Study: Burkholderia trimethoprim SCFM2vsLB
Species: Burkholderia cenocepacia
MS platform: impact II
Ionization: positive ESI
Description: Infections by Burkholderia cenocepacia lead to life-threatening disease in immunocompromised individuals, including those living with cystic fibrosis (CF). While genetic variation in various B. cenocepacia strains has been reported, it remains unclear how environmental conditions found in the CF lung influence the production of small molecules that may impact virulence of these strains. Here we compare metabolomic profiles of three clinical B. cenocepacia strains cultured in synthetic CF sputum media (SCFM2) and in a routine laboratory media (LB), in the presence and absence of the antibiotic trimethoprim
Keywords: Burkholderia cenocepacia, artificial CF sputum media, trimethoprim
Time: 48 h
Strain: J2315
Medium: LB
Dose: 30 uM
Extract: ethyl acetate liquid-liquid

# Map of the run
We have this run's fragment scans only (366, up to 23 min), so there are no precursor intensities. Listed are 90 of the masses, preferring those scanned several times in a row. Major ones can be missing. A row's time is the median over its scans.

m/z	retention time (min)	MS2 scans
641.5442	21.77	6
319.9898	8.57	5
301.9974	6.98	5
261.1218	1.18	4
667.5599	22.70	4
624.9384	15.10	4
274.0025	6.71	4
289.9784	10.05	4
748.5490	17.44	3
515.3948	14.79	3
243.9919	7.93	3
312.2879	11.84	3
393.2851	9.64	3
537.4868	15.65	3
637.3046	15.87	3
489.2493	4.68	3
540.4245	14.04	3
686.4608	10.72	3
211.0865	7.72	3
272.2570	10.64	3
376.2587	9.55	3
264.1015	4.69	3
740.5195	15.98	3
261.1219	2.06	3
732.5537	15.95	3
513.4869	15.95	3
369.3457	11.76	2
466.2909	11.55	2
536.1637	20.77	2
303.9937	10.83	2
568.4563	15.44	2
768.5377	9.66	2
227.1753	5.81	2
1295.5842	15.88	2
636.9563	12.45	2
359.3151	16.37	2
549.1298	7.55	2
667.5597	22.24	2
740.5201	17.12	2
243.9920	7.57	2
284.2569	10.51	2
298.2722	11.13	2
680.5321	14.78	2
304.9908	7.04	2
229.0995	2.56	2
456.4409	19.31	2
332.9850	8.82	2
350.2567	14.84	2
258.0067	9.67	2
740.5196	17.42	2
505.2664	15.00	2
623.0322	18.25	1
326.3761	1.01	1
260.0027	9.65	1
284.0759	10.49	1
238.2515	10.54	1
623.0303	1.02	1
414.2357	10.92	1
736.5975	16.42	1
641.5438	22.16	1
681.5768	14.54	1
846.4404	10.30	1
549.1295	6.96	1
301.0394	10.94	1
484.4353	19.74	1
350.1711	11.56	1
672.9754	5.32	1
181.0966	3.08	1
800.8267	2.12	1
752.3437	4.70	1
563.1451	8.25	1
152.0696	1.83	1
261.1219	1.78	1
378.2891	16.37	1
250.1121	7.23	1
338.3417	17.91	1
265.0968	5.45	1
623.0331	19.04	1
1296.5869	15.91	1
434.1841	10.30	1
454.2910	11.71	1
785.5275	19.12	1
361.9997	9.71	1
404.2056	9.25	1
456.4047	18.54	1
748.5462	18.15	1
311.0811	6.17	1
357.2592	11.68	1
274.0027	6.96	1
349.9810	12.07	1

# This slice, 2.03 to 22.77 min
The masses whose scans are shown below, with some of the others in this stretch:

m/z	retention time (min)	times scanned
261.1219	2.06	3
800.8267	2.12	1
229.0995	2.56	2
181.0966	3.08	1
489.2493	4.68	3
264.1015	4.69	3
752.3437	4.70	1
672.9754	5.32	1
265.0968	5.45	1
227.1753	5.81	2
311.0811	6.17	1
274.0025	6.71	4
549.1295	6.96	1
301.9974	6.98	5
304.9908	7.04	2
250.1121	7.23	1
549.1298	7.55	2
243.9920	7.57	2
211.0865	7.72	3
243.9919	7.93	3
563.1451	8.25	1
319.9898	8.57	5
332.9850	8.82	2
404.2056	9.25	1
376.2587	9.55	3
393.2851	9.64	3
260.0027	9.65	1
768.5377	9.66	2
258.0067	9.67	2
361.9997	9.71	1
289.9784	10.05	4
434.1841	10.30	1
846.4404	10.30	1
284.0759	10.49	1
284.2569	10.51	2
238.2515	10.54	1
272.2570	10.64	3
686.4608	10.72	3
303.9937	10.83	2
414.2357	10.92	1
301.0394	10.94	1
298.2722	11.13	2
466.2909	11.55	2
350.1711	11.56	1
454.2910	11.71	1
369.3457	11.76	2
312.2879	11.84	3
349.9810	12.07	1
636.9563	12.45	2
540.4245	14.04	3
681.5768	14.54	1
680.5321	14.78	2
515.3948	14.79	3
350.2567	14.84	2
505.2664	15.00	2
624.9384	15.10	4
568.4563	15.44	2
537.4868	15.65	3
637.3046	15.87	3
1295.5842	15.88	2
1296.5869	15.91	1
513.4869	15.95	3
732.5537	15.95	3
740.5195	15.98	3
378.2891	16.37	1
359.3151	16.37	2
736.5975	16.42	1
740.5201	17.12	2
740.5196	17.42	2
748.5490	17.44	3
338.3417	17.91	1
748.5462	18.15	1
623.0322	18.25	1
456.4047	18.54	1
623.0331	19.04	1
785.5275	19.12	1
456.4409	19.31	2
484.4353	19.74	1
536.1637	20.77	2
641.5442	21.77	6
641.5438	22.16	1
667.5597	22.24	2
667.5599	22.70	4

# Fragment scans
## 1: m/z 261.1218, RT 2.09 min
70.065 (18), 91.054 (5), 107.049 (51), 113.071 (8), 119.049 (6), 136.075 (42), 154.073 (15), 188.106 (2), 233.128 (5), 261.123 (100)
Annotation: Level 2: cyclo(tyrosyl-prolyl) | C14H16N2O3 | [M+H]+ | O=C1C(Cc2ccc(O)cc2)N=C(O)C2CCCN12. (Carboxylic acids and derivatives).
Fragment ions: m/z 261.123 precursor | m/z 233.128 C13H17N2O2+ (loss of CO) | m/z 188.106 C12H14NO+ (loss of C2H3NO2) | m/z 136.075 C8H10NO+ tyrosine immonium | m/z 119.049 C8H7O+ | m/z 113.071 C5H9N2O+ | m/z 107.049 C7H7O+ hydroxybenzyl | m/z 91.054 C7H7+ benzyl/tropylium | m/z 70.065 C4H8N+ pyrrolinium (proline/pyrrolidine immonium)

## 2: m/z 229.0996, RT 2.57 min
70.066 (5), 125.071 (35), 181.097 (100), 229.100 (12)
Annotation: C10H17N2O2S+; most likely C10H16N2O2S as [M+H]+. No structure assigned.
Fragment ions: m/z 229.100 precursor | m/z 181.097 C9H13N2O2+ (loss of CH4S) | m/z 125.071 C6H9N2O+ | m/z 70.066 C4H8N+
Chance of each structure for C10H16N2O2S [M+H]+: cyclo(methionylpropyl), CSCCC1NC(=O)C2CCCN2C1=O: 36% | not listed: 64%

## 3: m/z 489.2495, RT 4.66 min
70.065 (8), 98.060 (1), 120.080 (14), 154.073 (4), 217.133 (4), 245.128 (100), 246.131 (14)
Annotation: The ion is C28H33N4O4+. Likely class: Carboxylic acids and derivatives.
Fragment ions: m/z 245.128 C14H17N2O2+ | m/z 217.133 C13H17N2O+ | m/z 120.080 C8H10N+ | m/z 70.065 C4H8N+

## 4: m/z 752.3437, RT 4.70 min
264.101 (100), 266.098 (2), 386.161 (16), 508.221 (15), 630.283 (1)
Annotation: C35H51N7NaO8S+; most likely C35H51N7O8S as [M+Na]+. No structure assigned. Another ion of the same compound would help confirm this.

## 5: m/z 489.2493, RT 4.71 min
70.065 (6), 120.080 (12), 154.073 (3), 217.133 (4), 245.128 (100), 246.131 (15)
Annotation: The ion is C28H33N4O4+. Likely class: Carboxylic acids and derivatives.
Fragment ions: m/z 245.128 C14H17N2O2+ | m/z 120.080 C8H10N+ | m/z 70.065 C4H8N+

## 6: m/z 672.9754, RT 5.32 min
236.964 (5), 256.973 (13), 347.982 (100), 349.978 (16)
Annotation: Reads as inorganic or metal-containing ion.

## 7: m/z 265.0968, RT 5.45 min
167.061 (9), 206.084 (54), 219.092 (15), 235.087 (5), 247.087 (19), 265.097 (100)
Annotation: Likely Perlolyrine, OCc1ccc(-c2nccc3c2[nH]c2ccccc23)o1 (C16H12N2O2, [M+H]+).
Fragment ions: m/z 265.097 precursor | m/z 247.087 C16H11N2O+ (loss of H2O) | m/z 235.087 C15H11N2O+ (loss of CH2O) | m/z 219.092 C15H11N2+ (loss of CH2O2) | m/z 167.061 C11H7N2+ (*c1nccc2c1[nH]c1ccccc12)
Chance of each structure for C16H12N2O2 [M+H]+: Perlolyrine, OCc1ccc(-c2nccc3c2[nH]c2ccccc23)o1: 72% | not listed: 28%

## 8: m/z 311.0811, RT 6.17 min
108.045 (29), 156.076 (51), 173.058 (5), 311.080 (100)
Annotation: Likely Sulfadimethoxine, COc1cc(NS(=O)(=O)c2ccc(N)cc2)nc(OC)n1 (C12H14N4O4S, [M+H]+). Likely class: Benzene and substituted derivatives.
Fragment ions: m/z 311.080 precursor | m/z 156.076 C6H10N3O2+ (*Nc1cc(OC)nc(OC)n1) | m/z 108.045 C6H6NO+
Chance of each structure for C12H14N4O4S [M+H]+: Sulfadimethoxine, COc1cc(NS(=O)(=O)c2ccc(N)cc2)nc(OC)n1: 81% | Sulfadoxine, COc1ncnc(NS(=O)(=O)c2ccc(N)cc2)c1OC: 10% | sulphamoprine, COc1cc(OC)nc(NS(=O)(=O)c2ccc(N)cc2)n1: 6% | not listed: 3%

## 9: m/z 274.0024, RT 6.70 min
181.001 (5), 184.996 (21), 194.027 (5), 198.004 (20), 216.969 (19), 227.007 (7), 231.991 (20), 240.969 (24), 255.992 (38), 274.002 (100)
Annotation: C10H11NO2S3, [M+H]+: 7-hydroxy-5,8-bis(methylsulanyl)-4H-1,4-benzothiazin-3-one or an isomer (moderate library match). CSc1cc(O)c(SC)c2c1NC(=O)CS2.
Fragment ions: m/z 274.002 precursor | m/z 255.992 C10H10NOS3+ (loss of H2O) | m/z 231.991 C8H10NOS3+ (loss of C2H2O) | m/z 198.004 C8H8NOS2+ (loss of C2H4OS) | m/z 194.027 C9H8NO2S+ (loss of CH4S2)

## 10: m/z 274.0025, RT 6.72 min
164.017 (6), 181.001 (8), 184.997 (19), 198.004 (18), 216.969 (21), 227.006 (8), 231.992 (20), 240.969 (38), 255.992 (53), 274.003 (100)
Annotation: Formula C10H11NO2S3, ion [M+H]+. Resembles 7-hydroxy-5,8-bis(methylsulanyl)-4H-1,4-benzothiazin-3-one (CSc1cc(O)c(SC)c2c1NC(=O)CS2) but not peak for peak; possibly an isomer.
Fragment ions: m/z 274.003 precursor | m/z 255.992 C10H10NOS3+ (loss of H2O) | m/z 231.992 C8H10NOS3+ (loss of C2H2O) | m/z 198.004 C8H8NOS2+ (loss of C2H4OS) | m/z 164.017 C8H6NOS+

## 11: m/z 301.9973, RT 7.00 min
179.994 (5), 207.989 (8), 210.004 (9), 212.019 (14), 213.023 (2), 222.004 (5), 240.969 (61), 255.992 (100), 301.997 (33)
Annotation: Reads as metal adduct ion.

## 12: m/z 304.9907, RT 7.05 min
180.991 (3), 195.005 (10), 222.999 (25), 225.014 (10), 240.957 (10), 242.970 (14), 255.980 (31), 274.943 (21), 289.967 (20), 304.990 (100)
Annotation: Tentative formulas, best first: C9H9N2O6S2+ 0.24.

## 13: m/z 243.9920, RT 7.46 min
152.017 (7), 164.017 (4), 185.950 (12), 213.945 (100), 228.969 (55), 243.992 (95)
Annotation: C9H10NOS3+; most likely C9H9NOS3 as [M+H]+. No structure assigned.
Fragment ions: m/z 243.992 precursor | m/z 213.945 C7H4NOS3+ (loss of C2H6) | m/z 185.950 C6H4NS3+ (loss of C3H6O) | m/z 152.017 C7H6NOS+ (loss of C2H4S2)
Chance of each structure for C9H9NOS3 [M+H]+: CSc1nc2ccc(O)c(SC)c2s1 (in silico): 8% | CSc1cc(O)c2nc(SC)sc2c1 (in silico): 5% | CSc1nc2c(SC)cc(O)cc2s1 (in silico): 3% | not listed: 84%

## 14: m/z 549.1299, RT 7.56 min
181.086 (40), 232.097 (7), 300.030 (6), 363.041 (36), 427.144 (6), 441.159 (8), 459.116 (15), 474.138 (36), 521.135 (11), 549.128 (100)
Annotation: Neutral losses: CO to 521.135. Tentative formulas, best first: C28H25N2O8S+ 0.10.

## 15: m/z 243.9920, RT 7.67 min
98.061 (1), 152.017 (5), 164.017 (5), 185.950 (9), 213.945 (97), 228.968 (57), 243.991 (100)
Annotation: C9H10NOS3+; most likely C9H9NOS3 as [M+H]+. No structure assigned.
Fragment ions: m/z 243.991 precursor | m/z 213.945 C7H4NOS3+ (loss of C2H6) | m/z 185.950 C6H4NS3+ (loss of C3H6O) | m/z 164.017 C8H6NOS+ (loss of CH4S2) | m/z 152.017 C7H6NOS+ (loss of C2H4S2)
Chance of each structure for C9H9NOS3 [M+H]+: CSc1nc2ccc(O)c(SC)c2s1 (in silico): 8% | CSc1cc(O)c2nc(SC)sc2c1 (in silico): 5% | CSc1nc2c(SC)cc(O)cc2s1 (in silico): 3% | not listed: 84%

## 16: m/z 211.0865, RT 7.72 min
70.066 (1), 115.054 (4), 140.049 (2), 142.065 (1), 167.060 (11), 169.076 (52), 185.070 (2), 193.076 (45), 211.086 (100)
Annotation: Likely 1-acetyl beta carboline, CC(=O)c1nccc2c1[nH]c1ccccc12 (C13H10N2O, [M+H]+).
Fragment ions: m/z 211.086 precursor | m/z 193.076 C13H9N2+ (loss of H2O) | m/z 169.076 C11H9N2+ (loss of C2H2O) | m/z 167.060 C11H7N2+ (loss of C2H4O) | m/z 140.049 C10H6N+ (loss of C3H5NO) | m/z 115.054 C9H7+ (loss of C4H4N2O)
Chance of each structure for C13H10N2O [M+H]+: 1-acetyl beta carboline, CC(=O)c1nccc2c1[nH]c1ccccc12: 74% | 1-(3H-benzo[e]benzimidazol-2-yl)ethanone, CC(=O)c1nc2c(ccc3ccccc32)[nH]1: 5% | not listed: 21%

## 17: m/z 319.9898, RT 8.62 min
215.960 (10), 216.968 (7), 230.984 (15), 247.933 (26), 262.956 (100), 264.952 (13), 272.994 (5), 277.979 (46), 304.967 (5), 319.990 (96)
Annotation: Reads as inorganic or metal-containing ion.

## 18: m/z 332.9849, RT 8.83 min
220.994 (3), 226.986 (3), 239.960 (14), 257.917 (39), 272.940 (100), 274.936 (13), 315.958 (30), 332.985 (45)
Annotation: Reads as inorganic or metal-containing ion.

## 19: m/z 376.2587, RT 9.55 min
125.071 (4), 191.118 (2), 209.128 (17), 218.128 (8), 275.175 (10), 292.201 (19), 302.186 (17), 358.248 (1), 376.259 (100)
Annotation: [M+H]+ of C21H33N3O3; best candidate, uncertain: CC(C)(C)C(=O)Nc1cc(NC(=O)C(C)(C)C)cc(NC(=O)C(C)(C)C)c1. Likely class: Benzene and substituted derivatives.
Fragment ions: m/z 376.259 precursor | m/z 358.248 C21H32N3O2+ (loss of H2O) | m/z 302.186 C17H24N3O2+ (loss of C4H10O) | m/z 292.201 C16H26N3O2+ (loss of C5H8O) | m/z 275.175 C16H23N2O2+ | m/z 218.128 C12H16N3O+ | m/z 209.128 C11H17N2O2+ | m/z 191.118 C11H15N2O+ | m/z 125.071 C6H9N2O+
Chance of each structure for C21H33N3O3 [M+H]+: CC(C)(C)C(=O)Nc1cc(NC(=O)C(C)(C)C)cc(NC(=O)C(C)(C)C)c1: 69% | not listed: 31%

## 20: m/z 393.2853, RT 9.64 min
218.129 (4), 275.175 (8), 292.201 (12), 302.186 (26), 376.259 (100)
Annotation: [M+NH4]+ of C21H33N3O3; best candidate, uncertain: CC(C)(C)C(=O)Nc1cc(NC(=O)C(C)(C)C)cc(NC(=O)C(C)(C)C)c1.
Fragment ions: m/z 376.259 C21H34N3O3+ (loss of NH3) | m/z 292.201 C16H26N3O2+ | m/z 275.175 C16H23N2O2+
Chance of each structure for C21H33N3O3 [M+NH4]+: CC(C)(C)C(=O)Nc1cc(NC(=O)C(C)(C)C)cc(NC(=O)C(C)(C)C)c1: 65% | not listed: 35%

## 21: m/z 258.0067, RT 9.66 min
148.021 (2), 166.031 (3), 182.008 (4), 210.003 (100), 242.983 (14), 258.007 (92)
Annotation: Ion formula probably C10H12NOS3+.
Fragment ions: m/z 258.007 precursor | m/z 210.003 C9H8NOS2+ (loss of CH4S)
Chance of each structure for C10H11NOS3 [M+H]+: CSc1cc(O)c(SC)c2sc(C)nc12 (in silico): 13% | not listed: 87%

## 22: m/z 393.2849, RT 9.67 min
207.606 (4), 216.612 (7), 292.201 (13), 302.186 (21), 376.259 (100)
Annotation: [M+NH4]+ of C21H33N3O3; best candidate, uncertain: CC(C)(C)C(=O)Nc1cc(NC(=O)C(C)(C)C)cc(NC(=O)C(C)(C)C)c1.
Fragment ions: m/z 376.259 C21H34N3O3+ (loss of NH3) | m/z 292.201 C16H26N3O2+
Chance of each structure for C21H33N3O3 [M+NH4]+: CC(C)(C)C(=O)Nc1cc(NC(=O)C(C)(C)C)cc(NC(=O)C(C)(C)C)c1: 65% | not listed: 35%

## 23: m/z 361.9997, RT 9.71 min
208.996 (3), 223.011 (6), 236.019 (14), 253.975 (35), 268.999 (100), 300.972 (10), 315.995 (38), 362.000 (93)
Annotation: Reads as metal adduct ion.

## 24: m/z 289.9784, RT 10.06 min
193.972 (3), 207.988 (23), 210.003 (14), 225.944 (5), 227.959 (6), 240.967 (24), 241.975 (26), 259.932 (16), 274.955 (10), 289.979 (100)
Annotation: Reads as inorganic or metal-containing ion.

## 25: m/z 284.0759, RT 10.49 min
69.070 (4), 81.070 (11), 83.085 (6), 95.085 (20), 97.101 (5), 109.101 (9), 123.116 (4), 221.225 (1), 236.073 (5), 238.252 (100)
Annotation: Ion formula probably C13H18NO2S2+. A better scan would help confirm this.

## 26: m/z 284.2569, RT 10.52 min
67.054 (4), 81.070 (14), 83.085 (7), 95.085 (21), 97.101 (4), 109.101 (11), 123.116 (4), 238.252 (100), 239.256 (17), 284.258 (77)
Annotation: C17H34NO2+; most likely C17H33NO2 as [M+H]+. No structure assigned.
Fragment ions: m/z 284.258 precursor | m/z 238.252 C16H32N+ (loss of CH2O2) | m/z 109.101 C8H13+ | m/z 95.085 C7H11+ | m/z 83.085 C6H11+ | m/z 81.070 C6H9+ | m/z 67.054 C5H7+
Chance of each structure for C17H33NO2 [M+H]+: CCCCCCCCCCCC1CCCC(C(=O)O)N1 (in silico): 9% | CCCCCCC=CCCCCCCCC(N)C(=O)O (in silico): 8% | 5-dodecylpyrrolidine-2-carboxylic acid, CCCCCCCCCCCCC1CCC(C(=O)O)N1: 8% | not listed: 75%

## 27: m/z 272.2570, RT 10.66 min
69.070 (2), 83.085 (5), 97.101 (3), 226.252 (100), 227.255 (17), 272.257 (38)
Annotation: [M+H]+ of C16H33NO2; a weak lead is 2-aminohexadecanoic acid, CCCCCCCCCCCCCCC(N)C(=O)O or something close to it. Likely class: Carboxylic acids and derivatives.
Fragment ions: m/z 272.257 precursor | m/z 226.252 C15H32N+ (loss of CH2O2) | m/z 83.085 C6H11+

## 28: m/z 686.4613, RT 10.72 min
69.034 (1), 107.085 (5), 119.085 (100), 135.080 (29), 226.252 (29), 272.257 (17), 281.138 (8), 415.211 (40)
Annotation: Tentative formulas, best first: C40H64NO8+ 0.15.

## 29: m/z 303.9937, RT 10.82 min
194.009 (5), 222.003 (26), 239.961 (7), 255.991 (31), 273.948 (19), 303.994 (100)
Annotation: Neutral losses: CH4S to 255.991. Tentative formulas, best first: C10H10NO6S2+ 0.64. Top candidate: [M+H]+ of C10H9NO6S2.

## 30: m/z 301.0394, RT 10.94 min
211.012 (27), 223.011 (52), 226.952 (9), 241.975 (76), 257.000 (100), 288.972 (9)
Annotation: Likely iron adduct ion: FeC8H21O6S+.

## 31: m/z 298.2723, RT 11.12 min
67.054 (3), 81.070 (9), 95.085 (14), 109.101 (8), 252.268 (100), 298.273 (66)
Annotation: C18H36NO2+; most likely C18H35NO2 as [M+H]+. No structure assigned.
Fragment ions: m/z 298.273 precursor | m/z 252.268 C17H34N+ (loss of CH2O2) | m/z 109.101 C8H13+ | m/z 95.085 C7H11+ | m/z 81.070 C6H9+
Chance of each structure for C18H35NO2 [M+H]+: 2-aminooctadec-9-enoic acid, CCCCCCCCC=CCCCCCCC(N)C(=O)O: 41% | 6-dodecylpiperidine-2-carboxylic acid, CCCCCCCCCCCCC1CCCC(C(=O)O)N1: 6% | not listed: 53%

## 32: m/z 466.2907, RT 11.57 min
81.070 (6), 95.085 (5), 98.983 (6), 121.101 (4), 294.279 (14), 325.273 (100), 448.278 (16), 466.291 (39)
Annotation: LPE 17:1, C22H44NO7P, [M+H]+; lysophosphatidylethanolamine by its class-specific fragments.
Fragment ions: m/z 466.291 precursor | m/z 448.278 C22H43NO6P+ (loss of H2O) | m/z 325.273 C20H37O3+ | m/z 294.279 C19H36NO+ | m/z 121.101 C9H13+ | m/z 98.983 H4O4P+ | m/z 95.085 C7H11+ | m/z 81.070 C6H9+

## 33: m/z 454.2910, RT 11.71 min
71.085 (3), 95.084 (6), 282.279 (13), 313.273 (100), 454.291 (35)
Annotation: C21H45NO7P+; most likely C21H44NO7P as [M+H]+. No structure assigned. Likely class: Glycerophospholipids.
Fragment ions: m/z 454.291 precursor | m/z 313.273 C19H37O3+ | m/z 282.279 C18H36NO+ | m/z 95.084 C7H11+

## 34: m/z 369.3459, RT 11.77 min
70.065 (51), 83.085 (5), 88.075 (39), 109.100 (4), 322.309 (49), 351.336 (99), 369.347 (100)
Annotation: C22H45N2O2+; most likely C22H44N2O2 as [M+H]+. No structure assigned.
Fragment ions: m/z 369.347 precursor | m/z 351.336 C22H43N2O+ (loss of H2O) | m/z 322.309 C21H40NO+ (loss of CH5NO) | m/z 88.075 C4H10NO+ | m/z 83.085 C6H11+ | m/z 70.065 C4H8N+

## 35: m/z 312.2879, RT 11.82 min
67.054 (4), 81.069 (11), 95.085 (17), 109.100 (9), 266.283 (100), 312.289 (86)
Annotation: C19H38NO2+; most likely C19H37NO2 as [M+H]+. No structure assigned.
Fragment ions: m/z 312.289 precursor | m/z 266.283 C18H36N+ (loss of CH2O2) | m/z 109.100 C8H13+ | m/z 95.085 C7H11+ | m/z 81.069 C6H9+

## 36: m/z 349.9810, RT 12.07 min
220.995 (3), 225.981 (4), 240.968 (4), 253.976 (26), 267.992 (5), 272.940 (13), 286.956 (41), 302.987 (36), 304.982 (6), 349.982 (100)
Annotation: Reads as inorganic or metal-containing ion.

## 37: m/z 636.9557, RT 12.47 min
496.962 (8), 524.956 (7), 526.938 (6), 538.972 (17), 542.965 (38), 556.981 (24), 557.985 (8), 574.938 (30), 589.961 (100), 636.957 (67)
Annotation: Reads as inorganic or metal-containing ion.

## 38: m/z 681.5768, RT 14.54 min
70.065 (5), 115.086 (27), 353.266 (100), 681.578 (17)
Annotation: [M+H]+ of C40H76N2O6; a weak lead is CCCCCCCCCCCCCC(CC(=O)NC(CCCN)C(=O)O)OC(=O)C(O)CCCCCCCCC1CC1CCCCCC or something close to it.
Fragment ions: m/z 681.578 precursor | m/z 115.086 C5H11N2O+ | m/z 70.065 C4H8N+
Chance of each structure for C40H76N2O6 [M+H]+: CCCCCCCCCCCCCC(CC(=O)NC(CCCN)C(=O)O)OC(=O)C(O)CCCCCCCCC1CC1CCCCCC: 32% | CCCCCCCCCCCCCC(CC(=O)NC(CCCN)C(=O)O)OC(=O)CC(O)CCCCCCCC1CC1CCCCCC: 32% | not listed: 36%

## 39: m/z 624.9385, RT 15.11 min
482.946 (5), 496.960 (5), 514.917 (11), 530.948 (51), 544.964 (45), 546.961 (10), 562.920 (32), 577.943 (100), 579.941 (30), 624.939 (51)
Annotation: Reads as inorganic or metal-containing ion.

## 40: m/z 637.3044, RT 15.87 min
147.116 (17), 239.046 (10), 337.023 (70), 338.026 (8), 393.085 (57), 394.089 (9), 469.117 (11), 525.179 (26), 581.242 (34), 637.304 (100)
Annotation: Ion formula probably C33H51O8P2+. Likely class: Organic phosphoric acids and derivatives.
Fragment ions: m/z 637.304 precursor | m/z 581.242 C29H43O8P2+ (loss of C4H8) | m/z 525.179 C25H35O8P2+ | m/z 469.117 C21H27O8P2+ | m/z 393.085 C15H23O8P2+ | m/z 147.116 C11H15+
Chance of each structure for C33H50O8P2 [M+H]+: CC(C)(C)c1ccc(OP2(=O)OCC3(CO2)COP(=O)(Oc2ccc(C(C)(C)C)cc2C(C)(C)C)OC3)c(C(C)(C)C)c1: 32% | not listed: 68%

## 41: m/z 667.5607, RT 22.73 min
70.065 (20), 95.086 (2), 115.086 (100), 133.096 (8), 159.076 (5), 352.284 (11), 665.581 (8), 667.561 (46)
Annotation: Ion formula probably C39H75N2O6+. Likely class: Carboxylic acids and derivatives.
Fragment ions: m/z 667.561 precursor | m/z 352.284 C21H38NO3+ | m/z 159.076 C6H11N2O3+ | m/z 133.096 C5H13N2O2+ | m/z 115.086 C5H11N2O+ | m/z 70.065 C4H8N+

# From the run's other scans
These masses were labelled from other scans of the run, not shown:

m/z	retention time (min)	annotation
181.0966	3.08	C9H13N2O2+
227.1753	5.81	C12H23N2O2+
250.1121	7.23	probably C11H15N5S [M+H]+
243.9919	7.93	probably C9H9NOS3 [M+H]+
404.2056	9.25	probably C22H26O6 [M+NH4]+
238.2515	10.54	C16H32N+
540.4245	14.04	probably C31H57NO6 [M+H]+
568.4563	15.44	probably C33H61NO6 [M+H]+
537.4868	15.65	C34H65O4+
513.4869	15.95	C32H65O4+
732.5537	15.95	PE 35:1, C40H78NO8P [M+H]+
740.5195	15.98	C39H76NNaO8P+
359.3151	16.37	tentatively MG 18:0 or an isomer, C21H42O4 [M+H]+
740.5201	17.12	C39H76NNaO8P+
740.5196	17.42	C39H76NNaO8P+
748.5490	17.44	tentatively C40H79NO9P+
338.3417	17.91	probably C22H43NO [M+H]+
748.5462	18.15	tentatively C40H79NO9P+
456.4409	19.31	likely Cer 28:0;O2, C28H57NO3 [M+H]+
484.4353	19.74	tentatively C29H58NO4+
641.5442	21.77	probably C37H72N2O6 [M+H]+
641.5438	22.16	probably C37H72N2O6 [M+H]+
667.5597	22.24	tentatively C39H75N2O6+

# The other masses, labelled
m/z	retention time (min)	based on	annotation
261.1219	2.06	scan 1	putatively cyclo(tyrosyl-prolyl), C14H16N2O3 [M+H]+
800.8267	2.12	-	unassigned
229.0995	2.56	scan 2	probably C10H16N2O2S [M+H]+
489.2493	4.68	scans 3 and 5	C28H33N4O4+
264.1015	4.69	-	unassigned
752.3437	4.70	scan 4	probably C35H51N7O8S [M+Na]+
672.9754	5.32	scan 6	probably an inorganic or metal-containing ion
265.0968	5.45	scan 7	likely Perlolyrine, C16H12N2O2 [M+H]+
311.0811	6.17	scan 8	likely Sulfadimethoxine, C12H14N4O4S [M+H]+, often an added standard
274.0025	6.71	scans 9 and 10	tentatively 7-hydroxy-5,8-bis(methylsulanyl)-4H-1,4-benzothiazin-3-one or an isomer, C10H11NO2S3 [M+H]+
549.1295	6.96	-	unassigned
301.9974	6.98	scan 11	probably a metal adduct ion
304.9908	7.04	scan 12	unassigned
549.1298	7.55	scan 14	unassigned
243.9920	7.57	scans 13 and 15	probably C9H9NOS3 [M+H]+
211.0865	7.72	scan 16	likely 1-acetyl beta carboline, C13H10N2O [M+H]+
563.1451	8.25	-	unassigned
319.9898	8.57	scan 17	probably an inorganic or metal-containing ion
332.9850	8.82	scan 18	probably an inorganic or metal-containing ion
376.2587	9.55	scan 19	tentatively CC(C)(C)C(=O)Nc1cc(NC(=O)C(C)(C)C)cc(NC(=O)C(C)(C)C)c1, C21H33N3O3 [M+H]+, usually a lab contaminant
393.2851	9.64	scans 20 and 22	tentatively CC(C)(C)C(=O)Nc1cc(NC(=O)C(C)(C)C)cc(NC(=O)C(C)(C)C)c1, C21H33N3O3 [M+NH4]+, usually a lab contaminant
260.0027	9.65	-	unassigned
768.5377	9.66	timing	probably [2M+NH4]+ of the molecule that gives 393.2851 (C21H33N3O3), usually a lab contaminant
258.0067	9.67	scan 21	tentatively C10H12NOS3+
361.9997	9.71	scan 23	probably a metal adduct ion
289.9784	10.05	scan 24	probably an inorganic or metal-containing ion
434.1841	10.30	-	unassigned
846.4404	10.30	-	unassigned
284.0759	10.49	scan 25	tentatively C13H18NO2S2+
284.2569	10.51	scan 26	probably C17H33NO2 [M+H]+
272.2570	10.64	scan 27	tentatively 2-aminohexadecanoic acid or an isomer, C16H33NO2 [M+H]+
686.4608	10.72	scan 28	unassigned
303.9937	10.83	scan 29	unassigned
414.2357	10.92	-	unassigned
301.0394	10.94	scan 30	probably an iron adduct ion
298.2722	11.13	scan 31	probably C18H35NO2 [M+H]+
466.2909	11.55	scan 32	LPE 17:1, C22H44NO7P [M+H]+
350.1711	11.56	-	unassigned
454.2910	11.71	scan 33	probably C21H44NO7P [M+H]+
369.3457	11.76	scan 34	probably C22H44N2O2 [M+H]+
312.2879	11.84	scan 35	probably C19H37NO2 [M+H]+
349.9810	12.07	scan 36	probably an inorganic or metal-containing ion
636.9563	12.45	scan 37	probably an inorganic or metal-containing ion
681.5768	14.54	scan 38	tentatively CCCCCCCCCCCCCC(CC(=O)NC(CCCN)C(=O)O)OC(=O)C(O)CCCCCCCCC1CC1CCCCCC or an isomer, C40H76N2O6 [M+H]+
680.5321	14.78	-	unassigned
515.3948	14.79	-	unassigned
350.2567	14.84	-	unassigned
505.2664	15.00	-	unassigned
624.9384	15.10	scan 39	probably an inorganic or metal-containing ion
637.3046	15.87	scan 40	tentatively C33H51O8P2+
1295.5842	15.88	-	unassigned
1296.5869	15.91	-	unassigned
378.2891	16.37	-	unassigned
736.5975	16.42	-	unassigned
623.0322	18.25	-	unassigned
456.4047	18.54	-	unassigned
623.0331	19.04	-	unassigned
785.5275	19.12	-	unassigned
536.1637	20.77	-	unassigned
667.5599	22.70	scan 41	tentatively C39H75N2O6+

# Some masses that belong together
- At 9.64 min, 2 masses probably come from one molecule, tentatively CC(C)(C)C(=O)Nc1cc(NC(=O)C(C)(C)C)cc(NC(=O)C(C)(C)C)c1 (C21H33N3O3), usually a lab contaminant: 393.2851 [M+NH4]+ and 768.5377 [2M+NH4]+.